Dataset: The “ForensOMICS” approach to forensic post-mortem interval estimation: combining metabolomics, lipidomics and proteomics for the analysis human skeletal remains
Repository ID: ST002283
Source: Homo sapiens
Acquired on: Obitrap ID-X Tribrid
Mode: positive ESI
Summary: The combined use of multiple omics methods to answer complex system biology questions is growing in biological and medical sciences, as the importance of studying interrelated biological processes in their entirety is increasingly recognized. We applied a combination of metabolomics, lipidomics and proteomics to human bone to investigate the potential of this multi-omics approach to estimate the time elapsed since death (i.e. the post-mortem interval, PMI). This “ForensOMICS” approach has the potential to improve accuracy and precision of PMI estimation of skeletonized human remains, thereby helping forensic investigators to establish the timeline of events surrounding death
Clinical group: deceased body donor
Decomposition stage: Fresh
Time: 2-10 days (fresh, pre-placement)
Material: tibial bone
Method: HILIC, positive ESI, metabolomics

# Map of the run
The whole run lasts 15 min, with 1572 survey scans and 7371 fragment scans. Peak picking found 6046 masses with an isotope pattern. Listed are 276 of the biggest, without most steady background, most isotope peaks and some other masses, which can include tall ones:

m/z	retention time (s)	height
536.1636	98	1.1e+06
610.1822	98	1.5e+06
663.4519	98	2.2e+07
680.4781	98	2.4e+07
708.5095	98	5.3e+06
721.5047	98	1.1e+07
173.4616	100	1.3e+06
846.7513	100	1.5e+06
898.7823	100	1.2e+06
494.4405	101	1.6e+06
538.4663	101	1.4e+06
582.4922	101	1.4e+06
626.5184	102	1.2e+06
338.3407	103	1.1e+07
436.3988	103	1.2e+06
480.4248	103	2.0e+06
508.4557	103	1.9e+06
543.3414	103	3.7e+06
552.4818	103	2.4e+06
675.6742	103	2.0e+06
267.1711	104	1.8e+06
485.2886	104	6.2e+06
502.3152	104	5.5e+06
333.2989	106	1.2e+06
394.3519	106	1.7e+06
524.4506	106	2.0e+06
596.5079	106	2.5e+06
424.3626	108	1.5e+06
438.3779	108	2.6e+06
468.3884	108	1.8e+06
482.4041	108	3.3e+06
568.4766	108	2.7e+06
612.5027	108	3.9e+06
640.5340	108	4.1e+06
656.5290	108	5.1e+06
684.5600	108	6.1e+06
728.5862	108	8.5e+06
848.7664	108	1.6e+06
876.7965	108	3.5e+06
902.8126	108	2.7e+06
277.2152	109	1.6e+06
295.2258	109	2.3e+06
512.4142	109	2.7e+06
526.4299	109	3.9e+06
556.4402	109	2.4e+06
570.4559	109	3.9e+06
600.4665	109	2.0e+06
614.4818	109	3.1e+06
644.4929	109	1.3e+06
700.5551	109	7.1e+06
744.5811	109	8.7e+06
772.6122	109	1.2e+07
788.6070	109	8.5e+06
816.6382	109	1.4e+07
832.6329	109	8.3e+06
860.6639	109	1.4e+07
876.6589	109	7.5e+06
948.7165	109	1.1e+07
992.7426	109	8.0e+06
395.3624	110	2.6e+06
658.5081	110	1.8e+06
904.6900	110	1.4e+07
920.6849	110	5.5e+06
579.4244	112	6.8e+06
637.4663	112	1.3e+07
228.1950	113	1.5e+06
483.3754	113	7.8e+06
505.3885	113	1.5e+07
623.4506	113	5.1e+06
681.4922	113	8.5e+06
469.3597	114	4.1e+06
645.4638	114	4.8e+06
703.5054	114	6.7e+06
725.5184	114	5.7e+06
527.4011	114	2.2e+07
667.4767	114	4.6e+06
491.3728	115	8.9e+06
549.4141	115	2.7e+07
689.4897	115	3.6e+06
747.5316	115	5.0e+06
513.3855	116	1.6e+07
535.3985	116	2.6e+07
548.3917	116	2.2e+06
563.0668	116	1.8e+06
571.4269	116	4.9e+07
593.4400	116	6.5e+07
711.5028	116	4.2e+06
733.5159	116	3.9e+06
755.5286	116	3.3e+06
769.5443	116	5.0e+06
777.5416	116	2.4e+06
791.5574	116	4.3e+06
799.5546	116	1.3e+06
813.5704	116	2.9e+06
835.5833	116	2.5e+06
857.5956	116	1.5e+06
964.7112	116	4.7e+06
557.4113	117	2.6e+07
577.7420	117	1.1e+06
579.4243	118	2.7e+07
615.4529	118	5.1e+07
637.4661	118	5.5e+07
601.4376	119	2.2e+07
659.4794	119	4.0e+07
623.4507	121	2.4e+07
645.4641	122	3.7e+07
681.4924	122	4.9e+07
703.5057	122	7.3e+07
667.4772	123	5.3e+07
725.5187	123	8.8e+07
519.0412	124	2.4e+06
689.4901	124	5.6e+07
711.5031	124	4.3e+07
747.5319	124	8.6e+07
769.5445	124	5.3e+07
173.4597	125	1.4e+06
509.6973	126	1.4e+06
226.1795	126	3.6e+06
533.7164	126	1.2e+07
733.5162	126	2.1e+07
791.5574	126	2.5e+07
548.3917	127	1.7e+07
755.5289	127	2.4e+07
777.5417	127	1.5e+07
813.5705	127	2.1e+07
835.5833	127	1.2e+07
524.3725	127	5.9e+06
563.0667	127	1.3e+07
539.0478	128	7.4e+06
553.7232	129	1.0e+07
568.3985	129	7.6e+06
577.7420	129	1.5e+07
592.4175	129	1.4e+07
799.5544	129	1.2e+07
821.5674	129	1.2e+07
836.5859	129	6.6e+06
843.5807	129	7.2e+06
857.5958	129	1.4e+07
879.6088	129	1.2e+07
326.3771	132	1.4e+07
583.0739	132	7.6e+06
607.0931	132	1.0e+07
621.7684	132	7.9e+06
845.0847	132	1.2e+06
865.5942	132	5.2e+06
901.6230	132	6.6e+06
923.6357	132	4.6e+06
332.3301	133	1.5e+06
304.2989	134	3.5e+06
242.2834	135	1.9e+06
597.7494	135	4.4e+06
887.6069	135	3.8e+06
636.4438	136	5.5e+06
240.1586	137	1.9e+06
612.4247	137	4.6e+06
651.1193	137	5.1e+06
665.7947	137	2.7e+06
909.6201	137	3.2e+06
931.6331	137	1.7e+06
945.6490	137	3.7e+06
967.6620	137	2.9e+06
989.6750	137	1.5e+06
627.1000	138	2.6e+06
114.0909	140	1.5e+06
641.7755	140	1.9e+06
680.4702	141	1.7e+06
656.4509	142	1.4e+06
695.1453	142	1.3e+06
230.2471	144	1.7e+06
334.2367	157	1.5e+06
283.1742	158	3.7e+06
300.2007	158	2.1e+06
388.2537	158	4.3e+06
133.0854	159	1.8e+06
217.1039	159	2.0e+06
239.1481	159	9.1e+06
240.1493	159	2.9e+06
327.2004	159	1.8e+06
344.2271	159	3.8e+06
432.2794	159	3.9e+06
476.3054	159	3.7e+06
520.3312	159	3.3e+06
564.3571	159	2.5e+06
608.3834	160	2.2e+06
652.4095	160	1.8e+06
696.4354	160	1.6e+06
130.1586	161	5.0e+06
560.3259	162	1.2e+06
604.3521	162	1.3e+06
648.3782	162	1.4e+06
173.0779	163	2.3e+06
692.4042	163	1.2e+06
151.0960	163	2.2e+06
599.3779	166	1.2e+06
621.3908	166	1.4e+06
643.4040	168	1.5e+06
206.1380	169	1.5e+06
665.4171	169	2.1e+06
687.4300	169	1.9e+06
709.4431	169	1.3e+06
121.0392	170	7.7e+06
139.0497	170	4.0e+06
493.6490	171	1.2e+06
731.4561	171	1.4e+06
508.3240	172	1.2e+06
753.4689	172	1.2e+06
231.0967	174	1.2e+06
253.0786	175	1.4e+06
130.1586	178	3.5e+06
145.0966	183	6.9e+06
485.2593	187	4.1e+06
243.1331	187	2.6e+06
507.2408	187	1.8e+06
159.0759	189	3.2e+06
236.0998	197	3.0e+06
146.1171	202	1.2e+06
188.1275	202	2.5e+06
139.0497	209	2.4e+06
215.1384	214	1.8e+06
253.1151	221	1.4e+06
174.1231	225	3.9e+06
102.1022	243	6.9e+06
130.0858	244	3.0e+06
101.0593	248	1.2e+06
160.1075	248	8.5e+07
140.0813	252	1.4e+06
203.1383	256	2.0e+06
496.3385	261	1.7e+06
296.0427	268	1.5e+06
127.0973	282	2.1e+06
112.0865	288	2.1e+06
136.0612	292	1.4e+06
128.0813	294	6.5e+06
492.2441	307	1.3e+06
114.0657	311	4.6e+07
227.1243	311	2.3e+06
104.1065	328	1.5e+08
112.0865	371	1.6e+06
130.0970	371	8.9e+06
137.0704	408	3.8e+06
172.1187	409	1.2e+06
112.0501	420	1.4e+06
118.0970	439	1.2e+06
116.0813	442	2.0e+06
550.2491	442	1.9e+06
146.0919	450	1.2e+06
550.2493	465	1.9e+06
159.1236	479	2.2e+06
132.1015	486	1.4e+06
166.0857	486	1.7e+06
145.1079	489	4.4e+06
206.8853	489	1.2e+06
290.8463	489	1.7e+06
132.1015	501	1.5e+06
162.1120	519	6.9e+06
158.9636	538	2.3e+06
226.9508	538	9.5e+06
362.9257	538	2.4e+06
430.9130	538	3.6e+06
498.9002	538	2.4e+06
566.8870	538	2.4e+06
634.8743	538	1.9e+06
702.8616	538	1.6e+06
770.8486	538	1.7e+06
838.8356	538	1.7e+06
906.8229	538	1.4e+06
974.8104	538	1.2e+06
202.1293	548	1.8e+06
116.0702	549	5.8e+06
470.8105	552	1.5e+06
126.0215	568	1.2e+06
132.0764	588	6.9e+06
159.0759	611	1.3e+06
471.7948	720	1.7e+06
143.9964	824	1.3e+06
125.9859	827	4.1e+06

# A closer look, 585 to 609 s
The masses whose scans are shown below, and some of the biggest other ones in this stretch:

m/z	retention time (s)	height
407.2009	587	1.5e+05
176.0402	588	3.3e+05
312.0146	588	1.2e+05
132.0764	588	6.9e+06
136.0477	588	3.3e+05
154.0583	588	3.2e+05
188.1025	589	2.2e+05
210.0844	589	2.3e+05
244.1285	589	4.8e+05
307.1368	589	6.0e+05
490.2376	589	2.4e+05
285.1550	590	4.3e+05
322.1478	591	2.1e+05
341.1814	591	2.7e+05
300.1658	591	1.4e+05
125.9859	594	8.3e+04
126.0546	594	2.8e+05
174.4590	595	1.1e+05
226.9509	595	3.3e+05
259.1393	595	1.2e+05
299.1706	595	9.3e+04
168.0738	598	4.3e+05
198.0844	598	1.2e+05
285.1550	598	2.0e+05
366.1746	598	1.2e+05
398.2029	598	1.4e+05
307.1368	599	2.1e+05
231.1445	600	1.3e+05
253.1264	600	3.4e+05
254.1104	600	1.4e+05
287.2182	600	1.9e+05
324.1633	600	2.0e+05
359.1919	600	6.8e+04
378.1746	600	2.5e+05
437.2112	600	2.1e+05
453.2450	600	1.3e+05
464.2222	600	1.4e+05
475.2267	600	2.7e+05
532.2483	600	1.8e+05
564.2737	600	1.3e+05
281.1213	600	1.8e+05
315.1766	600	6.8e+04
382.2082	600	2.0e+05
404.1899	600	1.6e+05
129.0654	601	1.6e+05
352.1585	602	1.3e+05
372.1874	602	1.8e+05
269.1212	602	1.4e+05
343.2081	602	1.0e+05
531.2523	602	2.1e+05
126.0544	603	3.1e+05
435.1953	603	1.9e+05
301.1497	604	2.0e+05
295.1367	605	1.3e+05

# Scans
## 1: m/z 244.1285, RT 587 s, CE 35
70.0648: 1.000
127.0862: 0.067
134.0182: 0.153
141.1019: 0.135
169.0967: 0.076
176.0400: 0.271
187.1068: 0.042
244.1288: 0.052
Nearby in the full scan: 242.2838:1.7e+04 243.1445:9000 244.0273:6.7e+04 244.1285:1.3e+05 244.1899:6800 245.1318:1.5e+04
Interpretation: Likely formula C10H17N3O4 ([M+H]+, ion C10H18N3O4+).
Structure candidates for C10H17N3O4 [M+H]+, most likely first: 0.21 Gly-Pro-Ala, CC(NC(=O)C1CCCN1C(=O)CN)C(=O)O | 0.05 Pro-Ala-Gly, CC(NC(=O)C1CCCN1)C(=O)NCC(=O)O | 0.74 not listed
Peak assignments: m/z 70.0648 C4H8N+ | m/z 127.0862 C6H11N2O+ | m/z 141.1019 C7H13N2O+ | m/z 169.0967 C8H13N2O2+ | m/z 187.1068 C8H15N2O3+ | m/z 244.1288 C10H18N3O4+ (precursor)

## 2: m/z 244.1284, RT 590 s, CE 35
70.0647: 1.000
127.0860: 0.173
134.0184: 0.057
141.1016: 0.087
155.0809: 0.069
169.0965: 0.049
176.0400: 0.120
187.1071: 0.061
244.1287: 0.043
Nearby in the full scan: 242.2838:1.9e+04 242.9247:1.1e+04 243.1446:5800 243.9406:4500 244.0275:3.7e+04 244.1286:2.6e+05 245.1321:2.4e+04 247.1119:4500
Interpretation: Likely formula C10H17N3O4 ([M+H]+, ion C10H18N3O4+).
Structure candidates for C10H17N3O4 [M+H]+, most likely first: 0.21 Gly-Pro-Ala, CC(NC(=O)C1CCCN1C(=O)CN)C(=O)O | 0.05 Pro-Ala-Gly, CC(NC(=O)C1CCCN1)C(=O)NCC(=O)O | 0.74 not listed
Peak assignments: m/z 70.0647 C4H8N+ | m/z 127.0860 C6H11N2O+ | m/z 141.1016 C7H13N2O+ | m/z 155.0809 C7H11N2O2+ | m/z 169.0965 C8H13N2O2+ | m/z 187.1071 C8H15N2O3+ | m/z 244.1287 C10H18N3O4+ (precursor)

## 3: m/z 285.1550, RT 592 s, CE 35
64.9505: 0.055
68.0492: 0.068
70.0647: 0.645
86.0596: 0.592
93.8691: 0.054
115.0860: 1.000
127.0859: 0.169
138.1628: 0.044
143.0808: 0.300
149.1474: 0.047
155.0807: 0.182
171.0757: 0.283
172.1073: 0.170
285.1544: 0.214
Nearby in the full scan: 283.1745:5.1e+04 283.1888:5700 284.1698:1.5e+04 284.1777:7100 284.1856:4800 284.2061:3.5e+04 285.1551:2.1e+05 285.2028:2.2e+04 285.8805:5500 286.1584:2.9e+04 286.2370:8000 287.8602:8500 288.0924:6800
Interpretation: Likely formula C12H20N4O4 ([M+H]+, ion C12H21N4O4+). Likely class: Carboxylic acids and derivatives.
Structure candidates for C12H20N4O4 [M+H]+, most likely first: 0.21 NC(=O)C1CCCN1C(=O)CNC(=O)C1CC(O)CN1 (in silico) | 0.79 not listed
Peak assignments: m/z 68.0492 C4H6N+ | m/z 70.0647 C4H8N+ | m/z 86.0596 C4H8NO+ | m/z 115.0860 C5H11N2O+ | m/z 127.0859 C6H11N2O+ | m/z 143.0808 C6H11N2O2+ | m/z 155.0807 C7H11N2O2+ | m/z 171.0757 C7H11N2O3+ | m/z 172.1073 C7H14N3O2+ | m/z 285.1544 C12H21N4O4+ (precursor)

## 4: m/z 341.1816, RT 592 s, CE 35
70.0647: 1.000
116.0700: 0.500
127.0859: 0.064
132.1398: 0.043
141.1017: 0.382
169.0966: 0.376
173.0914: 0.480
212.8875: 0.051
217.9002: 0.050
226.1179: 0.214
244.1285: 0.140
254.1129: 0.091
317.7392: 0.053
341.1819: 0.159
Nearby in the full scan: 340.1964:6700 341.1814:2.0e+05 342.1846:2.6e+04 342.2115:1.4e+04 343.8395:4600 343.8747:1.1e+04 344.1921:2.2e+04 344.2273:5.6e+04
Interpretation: Likely formula C15H24N4O5 ([M+H]+, ion C15H25N4O5+). Likely class: Polypeptides.
Structure candidates for C15H24N4O5 [M+H]+, most likely first: 0.23 CC(NC(=O)C1CCCN1)C(=O)NCC(=O)N1CCCC1C(=O)O (in silico) | 0.77 not listed
Peak assignments: m/z 70.0647 C4H8N+ | m/z 116.0700 C5H10NO2+ | m/z 127.0859 C6H11N2O+ | m/z 141.1017 C7H13N2O+ | m/z 169.0966 C8H13N2O2+ | m/z 173.0914 C7H13N2O3+ | m/z 226.1179 C10H16N3O3+ | m/z 244.1285 C10H18N3O4+ | m/z 254.1129 C11H16N3O4+ | m/z 341.1819 C15H25N4O5+ (precursor)

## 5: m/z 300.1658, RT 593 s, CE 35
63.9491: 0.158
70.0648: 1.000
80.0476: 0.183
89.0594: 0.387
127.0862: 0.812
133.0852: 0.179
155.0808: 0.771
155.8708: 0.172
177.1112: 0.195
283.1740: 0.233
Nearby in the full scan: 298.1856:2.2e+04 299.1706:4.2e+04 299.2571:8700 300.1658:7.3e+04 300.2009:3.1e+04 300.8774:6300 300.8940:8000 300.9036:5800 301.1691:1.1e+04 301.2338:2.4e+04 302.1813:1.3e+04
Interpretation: Likely formula C12H21N5O4 ([M+H]+, ion C12H22N5O4+). Likely class: Polypeptides.
Structure candidates for C12H21N5O4 [M+H]+, most likely first: 0.21 CC(NC(=O)C1CCCN1C(=O)CN)C(=O)NCC(N)=O (in silico) | 0.79 not listed
Peak assignments: m/z 70.0648 C4H8N+ | m/z 89.0594 C4H9O2+ | m/z 127.0862 C6H11N2O+ | m/z 133.0852 C6H13O3+ | m/z 155.0808 C7H11N2O2+ | m/z 177.1112 C8H17O4+

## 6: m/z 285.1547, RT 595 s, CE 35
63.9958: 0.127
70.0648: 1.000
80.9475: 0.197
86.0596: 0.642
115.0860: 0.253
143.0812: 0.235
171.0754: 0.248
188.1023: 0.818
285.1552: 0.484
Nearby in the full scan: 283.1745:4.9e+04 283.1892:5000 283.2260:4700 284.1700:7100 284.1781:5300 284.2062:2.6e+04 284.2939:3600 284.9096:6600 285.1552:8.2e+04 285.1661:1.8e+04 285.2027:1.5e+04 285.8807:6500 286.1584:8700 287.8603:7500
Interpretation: Likely formula C12H20N4O4 ([M+H]+, ion C12H21N4O4+).
Structure candidates for C12H20N4O4 [M+H]+, most likely first: 0.21 NC(=O)CNC(=O)C1CC(O)CN1C(=O)C1CCCN1 (in silico) | 0.79 not listed
Peak assignments: m/z 70.0648 C4H8N+ | m/z 86.0596 C4H8NO+ | m/z 115.0860 C5H11N2O+ | m/z 143.0812 C6H11N2O2+ | m/z 171.0754 C7H11N2O3+ | m/z 188.1023 C7H14N3O3+ | m/z 285.1552 C12H21N4O4+ (precursor)

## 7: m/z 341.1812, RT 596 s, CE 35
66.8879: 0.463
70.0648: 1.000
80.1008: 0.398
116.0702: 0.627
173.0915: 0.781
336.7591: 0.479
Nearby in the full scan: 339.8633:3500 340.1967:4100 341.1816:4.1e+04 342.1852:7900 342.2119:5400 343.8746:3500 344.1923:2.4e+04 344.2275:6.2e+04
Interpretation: Best ion formula, uncertain: C15H25N4O5+.
Peak assignments: m/z 70.0648 C4H8N+ | m/z 116.0702 C5H10NO2+ | m/z 173.0915 C7H13N2O3+

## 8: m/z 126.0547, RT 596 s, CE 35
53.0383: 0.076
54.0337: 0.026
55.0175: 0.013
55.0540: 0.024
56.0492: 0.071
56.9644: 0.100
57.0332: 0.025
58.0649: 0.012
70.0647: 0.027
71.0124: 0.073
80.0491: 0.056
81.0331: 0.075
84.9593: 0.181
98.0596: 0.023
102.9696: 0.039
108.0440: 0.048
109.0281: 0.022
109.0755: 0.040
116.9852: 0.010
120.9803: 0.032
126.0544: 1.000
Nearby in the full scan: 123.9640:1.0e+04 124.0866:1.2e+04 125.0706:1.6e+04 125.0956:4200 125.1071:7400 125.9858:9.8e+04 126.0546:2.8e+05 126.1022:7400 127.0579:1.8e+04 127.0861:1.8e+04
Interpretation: Likely formula C6H7NO2 ([M+H]+, ion C6H8NO2+).
Structure candidates for C6H7NO2 [M+H]+, most likely first: 0.09 7-methyl-4H-1,4-oxazepin-5-one, CC1=CC(=O)NC=CO1 | 0.06 2-methyl-4H-1,4-oxazepin-5-one, CC1=CNC(=O)C=CO1 | 0.04 Cc1occc(=O)c1N (in silico) | 0.03 2-methyl-1,4-oxazepin-6-ol, CC1=CN=CC(O)=CO1 | 0.03 Cc1c(N)occc1=O (in silico) | 0.75 not listed
Peak assignments: m/z 53.0383 C4H5+ | m/z 54.0337 C3H4N+ | m/z 55.0175 C3H3O+ | m/z 55.0540 C4H7+ | m/z 56.0492 C3H6N+ | m/z 57.0332 C3H5O+ | m/z 70.0647 C4H8N+ | m/z 71.0124 C3H3O2+ | m/z 80.0491 C5H6N+ | m/z 81.0331 C5H5O+ | m/z 98.0596 C5H8NO+ | m/z 108.0440 C6H6NO+ | m/z 109.0281 C6H5O2+ | m/z 126.0544 C6H8NO2+ (precursor)

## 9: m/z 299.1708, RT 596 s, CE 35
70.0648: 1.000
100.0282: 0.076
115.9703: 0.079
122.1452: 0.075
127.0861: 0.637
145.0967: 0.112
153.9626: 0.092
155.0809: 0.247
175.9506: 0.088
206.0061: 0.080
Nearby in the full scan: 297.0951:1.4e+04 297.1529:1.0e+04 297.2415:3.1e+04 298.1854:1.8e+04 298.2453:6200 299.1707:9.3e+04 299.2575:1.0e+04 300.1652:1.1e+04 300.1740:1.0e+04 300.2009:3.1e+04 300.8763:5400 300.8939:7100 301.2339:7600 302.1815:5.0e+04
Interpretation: Likely formula C13H22N4O4 ([M+H]+, ion C13H23N4O4+).
Peak assignments: m/z 70.0648 C4H8N+ | m/z 127.0861 C6H11N2O+ | m/z 145.0967 C6H13N2O2+ | m/z 155.0809 C7H11N2O2+

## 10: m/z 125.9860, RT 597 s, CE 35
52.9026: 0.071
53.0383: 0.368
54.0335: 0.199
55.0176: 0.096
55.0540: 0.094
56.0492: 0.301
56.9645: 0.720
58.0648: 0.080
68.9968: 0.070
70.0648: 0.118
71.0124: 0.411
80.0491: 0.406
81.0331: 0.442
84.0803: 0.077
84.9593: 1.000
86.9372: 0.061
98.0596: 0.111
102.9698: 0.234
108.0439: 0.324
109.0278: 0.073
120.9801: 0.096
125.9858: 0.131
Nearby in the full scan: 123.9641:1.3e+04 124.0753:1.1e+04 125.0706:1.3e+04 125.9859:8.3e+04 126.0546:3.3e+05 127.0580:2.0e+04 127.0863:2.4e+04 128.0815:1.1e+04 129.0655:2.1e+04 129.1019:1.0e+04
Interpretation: No confident match or formula. The spectrum may be mixed.

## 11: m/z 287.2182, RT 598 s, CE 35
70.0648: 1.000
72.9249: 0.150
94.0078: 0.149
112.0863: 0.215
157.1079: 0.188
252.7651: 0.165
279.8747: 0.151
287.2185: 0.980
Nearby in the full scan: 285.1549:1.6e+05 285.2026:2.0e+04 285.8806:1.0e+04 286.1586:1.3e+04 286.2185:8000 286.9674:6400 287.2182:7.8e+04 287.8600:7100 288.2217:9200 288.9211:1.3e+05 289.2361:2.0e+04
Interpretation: Likely formula C12H26N6O2 ([M+H]+, ion C12H27N6O2+). Likely class: Carboxylic acids and derivatives. A better scan would help confirm this.
Structure candidates for C12H26N6O2 [M+H]+, most likely first: 0.10 CC(C)CNC(=O)CNC(=O)C(N)CCCN=C(N)N (in silico) | 0.90 not listed
Peak assignments: m/z 70.0648 C4H8N+ | m/z 112.0863 C5H10N3+ | m/z 157.1079 C6H13N4O+ | m/z 287.2185 C12H27N6O2+ (precursor)

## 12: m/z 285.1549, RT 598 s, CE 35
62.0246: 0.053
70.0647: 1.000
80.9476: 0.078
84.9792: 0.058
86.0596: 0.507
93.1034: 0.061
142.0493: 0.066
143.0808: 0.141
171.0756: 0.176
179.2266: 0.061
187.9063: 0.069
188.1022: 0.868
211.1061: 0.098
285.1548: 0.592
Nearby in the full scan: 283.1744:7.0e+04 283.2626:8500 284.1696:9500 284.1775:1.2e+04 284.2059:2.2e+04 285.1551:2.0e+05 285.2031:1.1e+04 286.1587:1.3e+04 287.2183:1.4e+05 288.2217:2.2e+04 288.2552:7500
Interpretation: Likely formula C12H20N4O4 ([M+H]+, ion C12H21N4O4+). Likely class: Carboxylic acids and derivatives.
Structure candidates for C12H20N4O4 [M+H]+, most likely first: 0.21 NC(=O)CNC(=O)C1CC(O)CN1C(=O)C1CCCN1 (in silico) | 0.79 not listed
Peak assignments: m/z 70.0647 C4H8N+ | m/z 86.0596 C4H8NO+ | m/z 142.0493 C6H8NO3+ | m/z 143.0808 C6H11N2O2+ | m/z 171.0756 C7H11N2O3+ | m/z 188.1022 C7H14N3O3+ | m/z 211.1061 C10H15N2O3+ | m/z 285.1548 C12H21N4O4+ (precursor)

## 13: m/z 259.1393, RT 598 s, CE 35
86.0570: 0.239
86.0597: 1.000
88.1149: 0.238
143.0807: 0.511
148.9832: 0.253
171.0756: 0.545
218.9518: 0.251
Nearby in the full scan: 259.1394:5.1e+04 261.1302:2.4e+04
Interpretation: Best ion formula, uncertain: C10H19N4O4+.
Structure candidates for C10H18N4O4 [M+H]+, most likely first: 0.04 bis(3-amino-3-iminopropyl) butanedioate, N=C(N)CCOC(=O)CCC(=O)OCCC(=N)N | 0.04 CC(=O)NN(CCN(NC(C)=O)C(C)=O)C(C)=O | 0.04 CC(=O)NCC(=O)NC(C)C(=O)NC(C)C(N)=O (in silico) | 0.88 not listed
Peak assignments: m/z 86.0597 C4H8NO+ | m/z 143.0807 C6H11N2O2+ | m/z 171.0756 C7H11N2O3+

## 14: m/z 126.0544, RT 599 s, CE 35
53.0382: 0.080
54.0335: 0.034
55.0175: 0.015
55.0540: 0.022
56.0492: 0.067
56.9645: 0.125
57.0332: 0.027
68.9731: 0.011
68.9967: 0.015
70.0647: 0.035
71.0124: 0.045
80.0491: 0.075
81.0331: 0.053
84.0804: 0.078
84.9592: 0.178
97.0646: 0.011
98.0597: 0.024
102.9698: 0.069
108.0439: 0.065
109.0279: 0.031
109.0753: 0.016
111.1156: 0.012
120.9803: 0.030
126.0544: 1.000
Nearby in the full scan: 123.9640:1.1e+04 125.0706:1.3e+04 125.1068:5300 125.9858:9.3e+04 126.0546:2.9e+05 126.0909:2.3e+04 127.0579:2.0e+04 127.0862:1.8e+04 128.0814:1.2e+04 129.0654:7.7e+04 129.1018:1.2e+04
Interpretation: Likely formula C6H7NO2 ([M+H]+, ion C6H8NO2+).
Structure candidates for C6H7NO2 [M+H]+, most likely first: 0.09 7-methyl-4H-1,4-oxazepin-5-one, CC1=CC(=O)NC=CO1 | 0.06 2-methyl-4H-1,4-oxazepin-5-one, CC1=CNC(=O)C=CO1 | 0.04 Cc1occc(=O)c1N (in silico) | 0.03 2-methyl-1,4-oxazepin-6-ol, CC1=CN=CC(O)=CO1 | 0.03 Cc1c(N)occc1=O (in silico) | 0.75 not listed
Peak assignments: m/z 53.0382 C4H5+ | m/z 54.0335 C3H4N+ | m/z 55.0175 C3H3O+ | m/z 55.0540 C4H7+ | m/z 56.0492 C3H6N+ | m/z 57.0332 C3H5O+ | m/z 68.9967 C3HO2+ | m/z 70.0647 C4H8N+ | m/z 71.0124 C3H3O2+ | m/z 80.0491 C5H6N+ | m/z 81.0331 C5H5O+ | m/z 98.0597 C5H8NO+ | m/z 108.0439 C6H6NO+ | m/z 109.0279 C6H5O2+ | m/z 126.0544 C6H8NO2+ (precursor)

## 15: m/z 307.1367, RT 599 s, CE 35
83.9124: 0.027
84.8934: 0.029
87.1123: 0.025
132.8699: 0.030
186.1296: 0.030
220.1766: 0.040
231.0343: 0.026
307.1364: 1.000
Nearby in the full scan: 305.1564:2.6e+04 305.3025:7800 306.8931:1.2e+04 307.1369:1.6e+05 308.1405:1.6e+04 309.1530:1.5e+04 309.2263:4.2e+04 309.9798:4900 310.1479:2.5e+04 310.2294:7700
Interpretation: Best ion formula, uncertain: C12H20N4NaO4+. A better scan would help confirm this.

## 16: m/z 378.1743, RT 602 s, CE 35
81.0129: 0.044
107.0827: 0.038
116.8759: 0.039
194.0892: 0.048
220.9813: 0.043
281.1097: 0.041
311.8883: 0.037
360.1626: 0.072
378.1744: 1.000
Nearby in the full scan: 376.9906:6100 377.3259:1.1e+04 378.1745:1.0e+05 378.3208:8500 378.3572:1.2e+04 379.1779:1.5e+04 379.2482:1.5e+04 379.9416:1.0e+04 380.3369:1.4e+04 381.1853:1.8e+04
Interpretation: Likely formula C15H25N5O5 ([M+Na]+, ion C15H25N5NaO5+). Likely class: Polypeptides. This ion alone may not settle the call.
Peak assignments: m/z 194.0892 C7H13N3NaO2+ | m/z 281.1097 C11H18N2NaO5+ | m/z 360.1626 C15H23N5NaO4+ | m/z 378.1744 C15H25N5NaO5+ (precursor)

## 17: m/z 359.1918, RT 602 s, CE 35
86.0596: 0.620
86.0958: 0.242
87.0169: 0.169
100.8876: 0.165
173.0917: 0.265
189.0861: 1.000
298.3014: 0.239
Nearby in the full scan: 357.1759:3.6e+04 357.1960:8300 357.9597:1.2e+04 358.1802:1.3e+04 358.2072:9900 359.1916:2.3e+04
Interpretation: Likely formula C15H26N4O6 ([M+H]+, ion C15H27N4O6+). Likely class: Carboxylic acids and derivatives. A better scan would help confirm this.
Structure candidates for C15H26N4O6 [M+H]+, most likely first: 0.09 CC(C)CC(NC(=O)CN)C(=O)N1CC(O)CC1C(=O)NCC(=O)O (in silico) | 0.04 CCC(C)C(NC(=O)CN)C(=O)N1CC(O)CC1C(=O)NCC(=O)O (in silico) | 0.87 not listed
Peak assignments: m/z 86.0596 C4H8NO+ | m/z 86.0958 C5H12N+ | m/z 173.0917 C7H13N2O3+ | m/z 189.0861 C7H13N2O4+

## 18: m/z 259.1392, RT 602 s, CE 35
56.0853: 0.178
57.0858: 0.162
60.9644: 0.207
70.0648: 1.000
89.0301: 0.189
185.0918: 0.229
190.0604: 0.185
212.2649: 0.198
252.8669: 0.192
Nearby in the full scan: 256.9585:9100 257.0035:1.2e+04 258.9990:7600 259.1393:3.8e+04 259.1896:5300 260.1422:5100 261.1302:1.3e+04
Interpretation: Ion formula C10H19N4O4+; adduct and structure open. A better scan would help confirm this. Some main peaks are unassigned, so the spectrum may be mixed.

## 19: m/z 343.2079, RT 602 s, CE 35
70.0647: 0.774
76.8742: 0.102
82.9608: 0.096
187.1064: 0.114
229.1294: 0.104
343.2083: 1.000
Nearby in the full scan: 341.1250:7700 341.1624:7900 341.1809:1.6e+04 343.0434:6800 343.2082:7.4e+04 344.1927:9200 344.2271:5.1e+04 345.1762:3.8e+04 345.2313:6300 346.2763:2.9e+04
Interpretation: No confident match or formula.

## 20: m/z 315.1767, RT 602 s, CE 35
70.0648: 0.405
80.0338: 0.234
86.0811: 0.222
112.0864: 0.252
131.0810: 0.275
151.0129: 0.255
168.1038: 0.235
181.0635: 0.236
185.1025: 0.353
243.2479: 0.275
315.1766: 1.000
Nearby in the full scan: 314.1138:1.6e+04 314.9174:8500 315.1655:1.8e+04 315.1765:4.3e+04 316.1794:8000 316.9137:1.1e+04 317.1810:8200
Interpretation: Likely formula C12H22N6O4 ([M+H]+, ion C12H23N6O4+). Likely class: Carboxylic acids and derivatives. A better scan would help confirm this.
Structure candidates for C12H22N6O4 [M+H]+, most likely first: 0.16 N=C(N)NCCCC(NC=O)C(=O)N1CC(O)CC1C(N)=O (in silico) | 0.84 not listed
Peak assignments: m/z 70.0648 C4H8N+ | m/z 80.0338 CH6NO3+ | m/z 112.0864 C5H10N3+ | m/z 131.0810 C5H11N2O2+ | m/z 181.0635 C11H7N3+• | m/z 185.1025 C7H13N4O2+ | m/z 315.1766 C12H23N6O4+ (precursor)

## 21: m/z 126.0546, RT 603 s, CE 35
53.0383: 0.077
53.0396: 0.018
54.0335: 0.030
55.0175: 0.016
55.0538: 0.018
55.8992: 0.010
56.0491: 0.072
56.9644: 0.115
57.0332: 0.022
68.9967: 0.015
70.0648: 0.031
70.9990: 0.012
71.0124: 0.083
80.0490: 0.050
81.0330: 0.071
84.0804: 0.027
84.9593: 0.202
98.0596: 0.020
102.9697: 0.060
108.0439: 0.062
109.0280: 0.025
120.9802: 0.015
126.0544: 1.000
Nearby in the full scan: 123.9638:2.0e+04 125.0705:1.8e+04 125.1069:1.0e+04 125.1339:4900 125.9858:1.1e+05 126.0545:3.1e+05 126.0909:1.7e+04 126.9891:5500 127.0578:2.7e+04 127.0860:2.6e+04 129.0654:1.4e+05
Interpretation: Likely formula C6H7NO2 ([M+H]+, ion C6H8NO2+).
Structure candidates for C6H7NO2 [M+H]+, most likely first: 0.09 7-methyl-4H-1,4-oxazepin-5-one, CC1=CC(=O)NC=CO1 | 0.06 2-methyl-4H-1,4-oxazepin-5-one, CC1=CNC(=O)C=CO1 | 0.04 Cc1occc(=O)c1N (in silico) | 0.03 2-methyl-1,4-oxazepin-6-ol, CC1=CN=CC(O)=CO1 | 0.03 Cc1c(N)occc1=O (in silico) | 0.75 not listed
Peak assignments: m/z 53.0383 C4H5+ | m/z 54.0335 C3H4N+ | m/z 55.0175 C3H3O+ | m/z 55.0538 C4H7+ | m/z 56.0491 C3H6N+ | m/z 57.0332 C3H5O+ | m/z 68.9967 C3HO2+ | m/z 70.0648 C4H8N+ | m/z 71.0124 C3H3O2+ | m/z 80.0490 C5H6N+ | m/z 81.0330 C5H5O+ | m/z 98.0596 C5H8NO+ | m/z 108.0439 C6H6NO+ | m/z 109.0280 C6H5O2+ | m/z 126.0544 C6H8NO2+ (precursor)

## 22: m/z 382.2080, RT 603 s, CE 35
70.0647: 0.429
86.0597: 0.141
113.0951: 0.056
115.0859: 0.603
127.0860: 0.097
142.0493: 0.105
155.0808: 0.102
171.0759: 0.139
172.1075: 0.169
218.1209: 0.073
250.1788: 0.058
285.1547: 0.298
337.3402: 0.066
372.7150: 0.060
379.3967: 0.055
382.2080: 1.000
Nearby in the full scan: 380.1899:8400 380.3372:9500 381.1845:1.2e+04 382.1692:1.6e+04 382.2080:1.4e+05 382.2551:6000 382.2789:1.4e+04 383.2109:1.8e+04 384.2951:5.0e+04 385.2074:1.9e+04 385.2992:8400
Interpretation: Likely formula C17H27N5O5 ([M+H]+, ion C17H28N5O5+).
Structure candidates for C17H27N5O5 [M+H]+, most likely first: 0.16 NC(=O)C1CCCN1C(=O)CNC(=O)C1CC(O)CN1C(=O)C1CCCN1 (in silico) | 0.84 not listed
Peak assignments: m/z 70.0647 C4H8N+ | m/z 86.0597 C4H8NO+ | m/z 113.0951 C7H13O+ | m/z 115.0859 C5H11N2O+ | m/z 127.0860 C6H11N2O+ | m/z 142.0493 C6H8NO3+ | m/z 155.0808 C7H11N2O2+ | m/z 171.0759 C7H11N2O3+ | m/z 172.1075 C7H14N3O2+ | m/z 250.1788 C15H24NO2+ | m/z 285.1547 C12H21N4O4+ | m/z 382.2080 C17H28N5O5+ (precursor)

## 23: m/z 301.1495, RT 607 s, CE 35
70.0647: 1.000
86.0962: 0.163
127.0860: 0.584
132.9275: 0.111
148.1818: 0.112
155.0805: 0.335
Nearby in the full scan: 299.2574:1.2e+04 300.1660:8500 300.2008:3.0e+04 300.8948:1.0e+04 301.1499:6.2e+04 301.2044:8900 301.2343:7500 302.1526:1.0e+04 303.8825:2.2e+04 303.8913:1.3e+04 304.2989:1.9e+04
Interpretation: Likely formula C12H20N4O5 ([M+H]+, ion C12H21N4O5+).
Structure candidates for C12H20N4O5 [M+H]+, most likely first: 0.14 CC(NC(=O)C1CCCN1C(=O)CN)C(=O)NCC(=O)O (in silico) | 0.86 not listed
Peak assignments: m/z 70.0647 C4H8N+ | m/z 86.0962 C5H12N+ | m/z 127.0860 C6H11N2O+ | m/z 155.0805 C7H11N2O2+

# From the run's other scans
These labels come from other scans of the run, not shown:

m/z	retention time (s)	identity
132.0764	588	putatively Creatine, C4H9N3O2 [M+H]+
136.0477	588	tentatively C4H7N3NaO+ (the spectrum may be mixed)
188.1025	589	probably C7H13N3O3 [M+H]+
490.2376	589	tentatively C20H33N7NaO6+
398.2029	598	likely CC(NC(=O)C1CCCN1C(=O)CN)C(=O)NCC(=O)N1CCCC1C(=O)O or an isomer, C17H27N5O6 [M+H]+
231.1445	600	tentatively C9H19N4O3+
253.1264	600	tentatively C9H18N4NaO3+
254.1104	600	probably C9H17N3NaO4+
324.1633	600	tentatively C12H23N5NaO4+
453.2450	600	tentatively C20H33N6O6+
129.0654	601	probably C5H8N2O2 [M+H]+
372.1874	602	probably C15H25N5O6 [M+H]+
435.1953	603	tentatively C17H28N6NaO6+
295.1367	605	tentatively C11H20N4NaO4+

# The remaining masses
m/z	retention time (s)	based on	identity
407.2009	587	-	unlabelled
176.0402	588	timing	probably [M+2Na-H]+ of the molecule that gives 132.0764 (putatively Creatine)
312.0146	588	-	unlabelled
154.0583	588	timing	probably [M+Na]+ of the molecule that gives 132.0764 (putatively Creatine)
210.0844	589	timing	probably [M+Na]+ of the molecule that gives 188.1025 (C7H13N3O3)
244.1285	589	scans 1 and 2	probably C10H17N3O4 [M+H]+
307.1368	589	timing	probably [M+Na]+ of the molecule that gives 285.1550 (C12H20N4O4)
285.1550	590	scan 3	probably C12H20N4O4 [M+H]+
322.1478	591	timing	probably [M+Na]+ of the molecule that gives 300.1658 (C12H21N5O4)
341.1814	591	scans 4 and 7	probably C15H24N4O5 [M+H]+
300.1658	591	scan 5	probably C12H21N5O4 [M+H]+
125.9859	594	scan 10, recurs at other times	unlabelled (perhaps background, or a peak's tail)
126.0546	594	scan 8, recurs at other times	probably C6H7NO2 [M+H]+ (perhaps background, or a peak's tail)
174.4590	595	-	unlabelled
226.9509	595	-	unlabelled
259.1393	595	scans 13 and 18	tentatively C10H19N4O4+
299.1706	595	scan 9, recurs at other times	probably C13H22N4O4 [M+H]+ (perhaps background, or a peak's tail)
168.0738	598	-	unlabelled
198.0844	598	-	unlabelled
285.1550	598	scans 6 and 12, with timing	C12H21N4O4+, probably an in-source fragment of the molecule that gives 382.2082 (C17H27N5O5)
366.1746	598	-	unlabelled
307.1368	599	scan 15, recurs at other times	tentatively C12H20N4NaO4+ (perhaps background, or a peak's tail)
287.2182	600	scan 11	probably C12H26N6O2 [M+H]+
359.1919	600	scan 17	probably C15H26N4O6 [M+H]+
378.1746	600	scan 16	probably C15H25N5O5 [M+Na]+
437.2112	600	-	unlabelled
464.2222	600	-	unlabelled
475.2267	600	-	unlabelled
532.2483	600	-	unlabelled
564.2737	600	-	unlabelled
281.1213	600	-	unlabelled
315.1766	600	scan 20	probably C12H22N6O4 [M+H]+
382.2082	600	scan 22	probably C17H27N5O5 [M+H]+
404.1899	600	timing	probably [M+Na]+ of the molecule that gives 382.2082 (C17H27N5O5)
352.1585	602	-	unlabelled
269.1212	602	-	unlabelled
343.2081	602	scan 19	unlabelled
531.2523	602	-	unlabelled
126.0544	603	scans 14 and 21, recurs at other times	probably C6H7NO2 [M+H]+ (perhaps background, or a peak's tail)
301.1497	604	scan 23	probably C12H20N4O5 [M+H]+

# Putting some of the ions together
- At 588 s, 3 masses probably come from one molecule, putatively Creatine (C4H9N3O2): 132.0764 [M+H]+, 154.0583 [M+Na]+ and 176.0402 [M+2Na-H]+.
- At 589 s, 2 masses probably come from one molecule, C7H13N3O3: 188.1025 [M+H]+ and 210.0844 [M+Na]+.
- At 590 s, 2 masses probably come from one molecule, C12H20N4O4: 285.1550 [M+H]+ and 307.1368 [M+Na]+.
- At 591 s, 2 masses probably come from one molecule, C12H21N5O4: 300.1658 [M+H]+ and 322.1478 [M+Na]+.
- At 600 s, 3 masses probably come from one molecule, C17H27N5O5: 382.2082 [M+H]+, 404.1899 [M+Na]+ and 285.1550 fragment.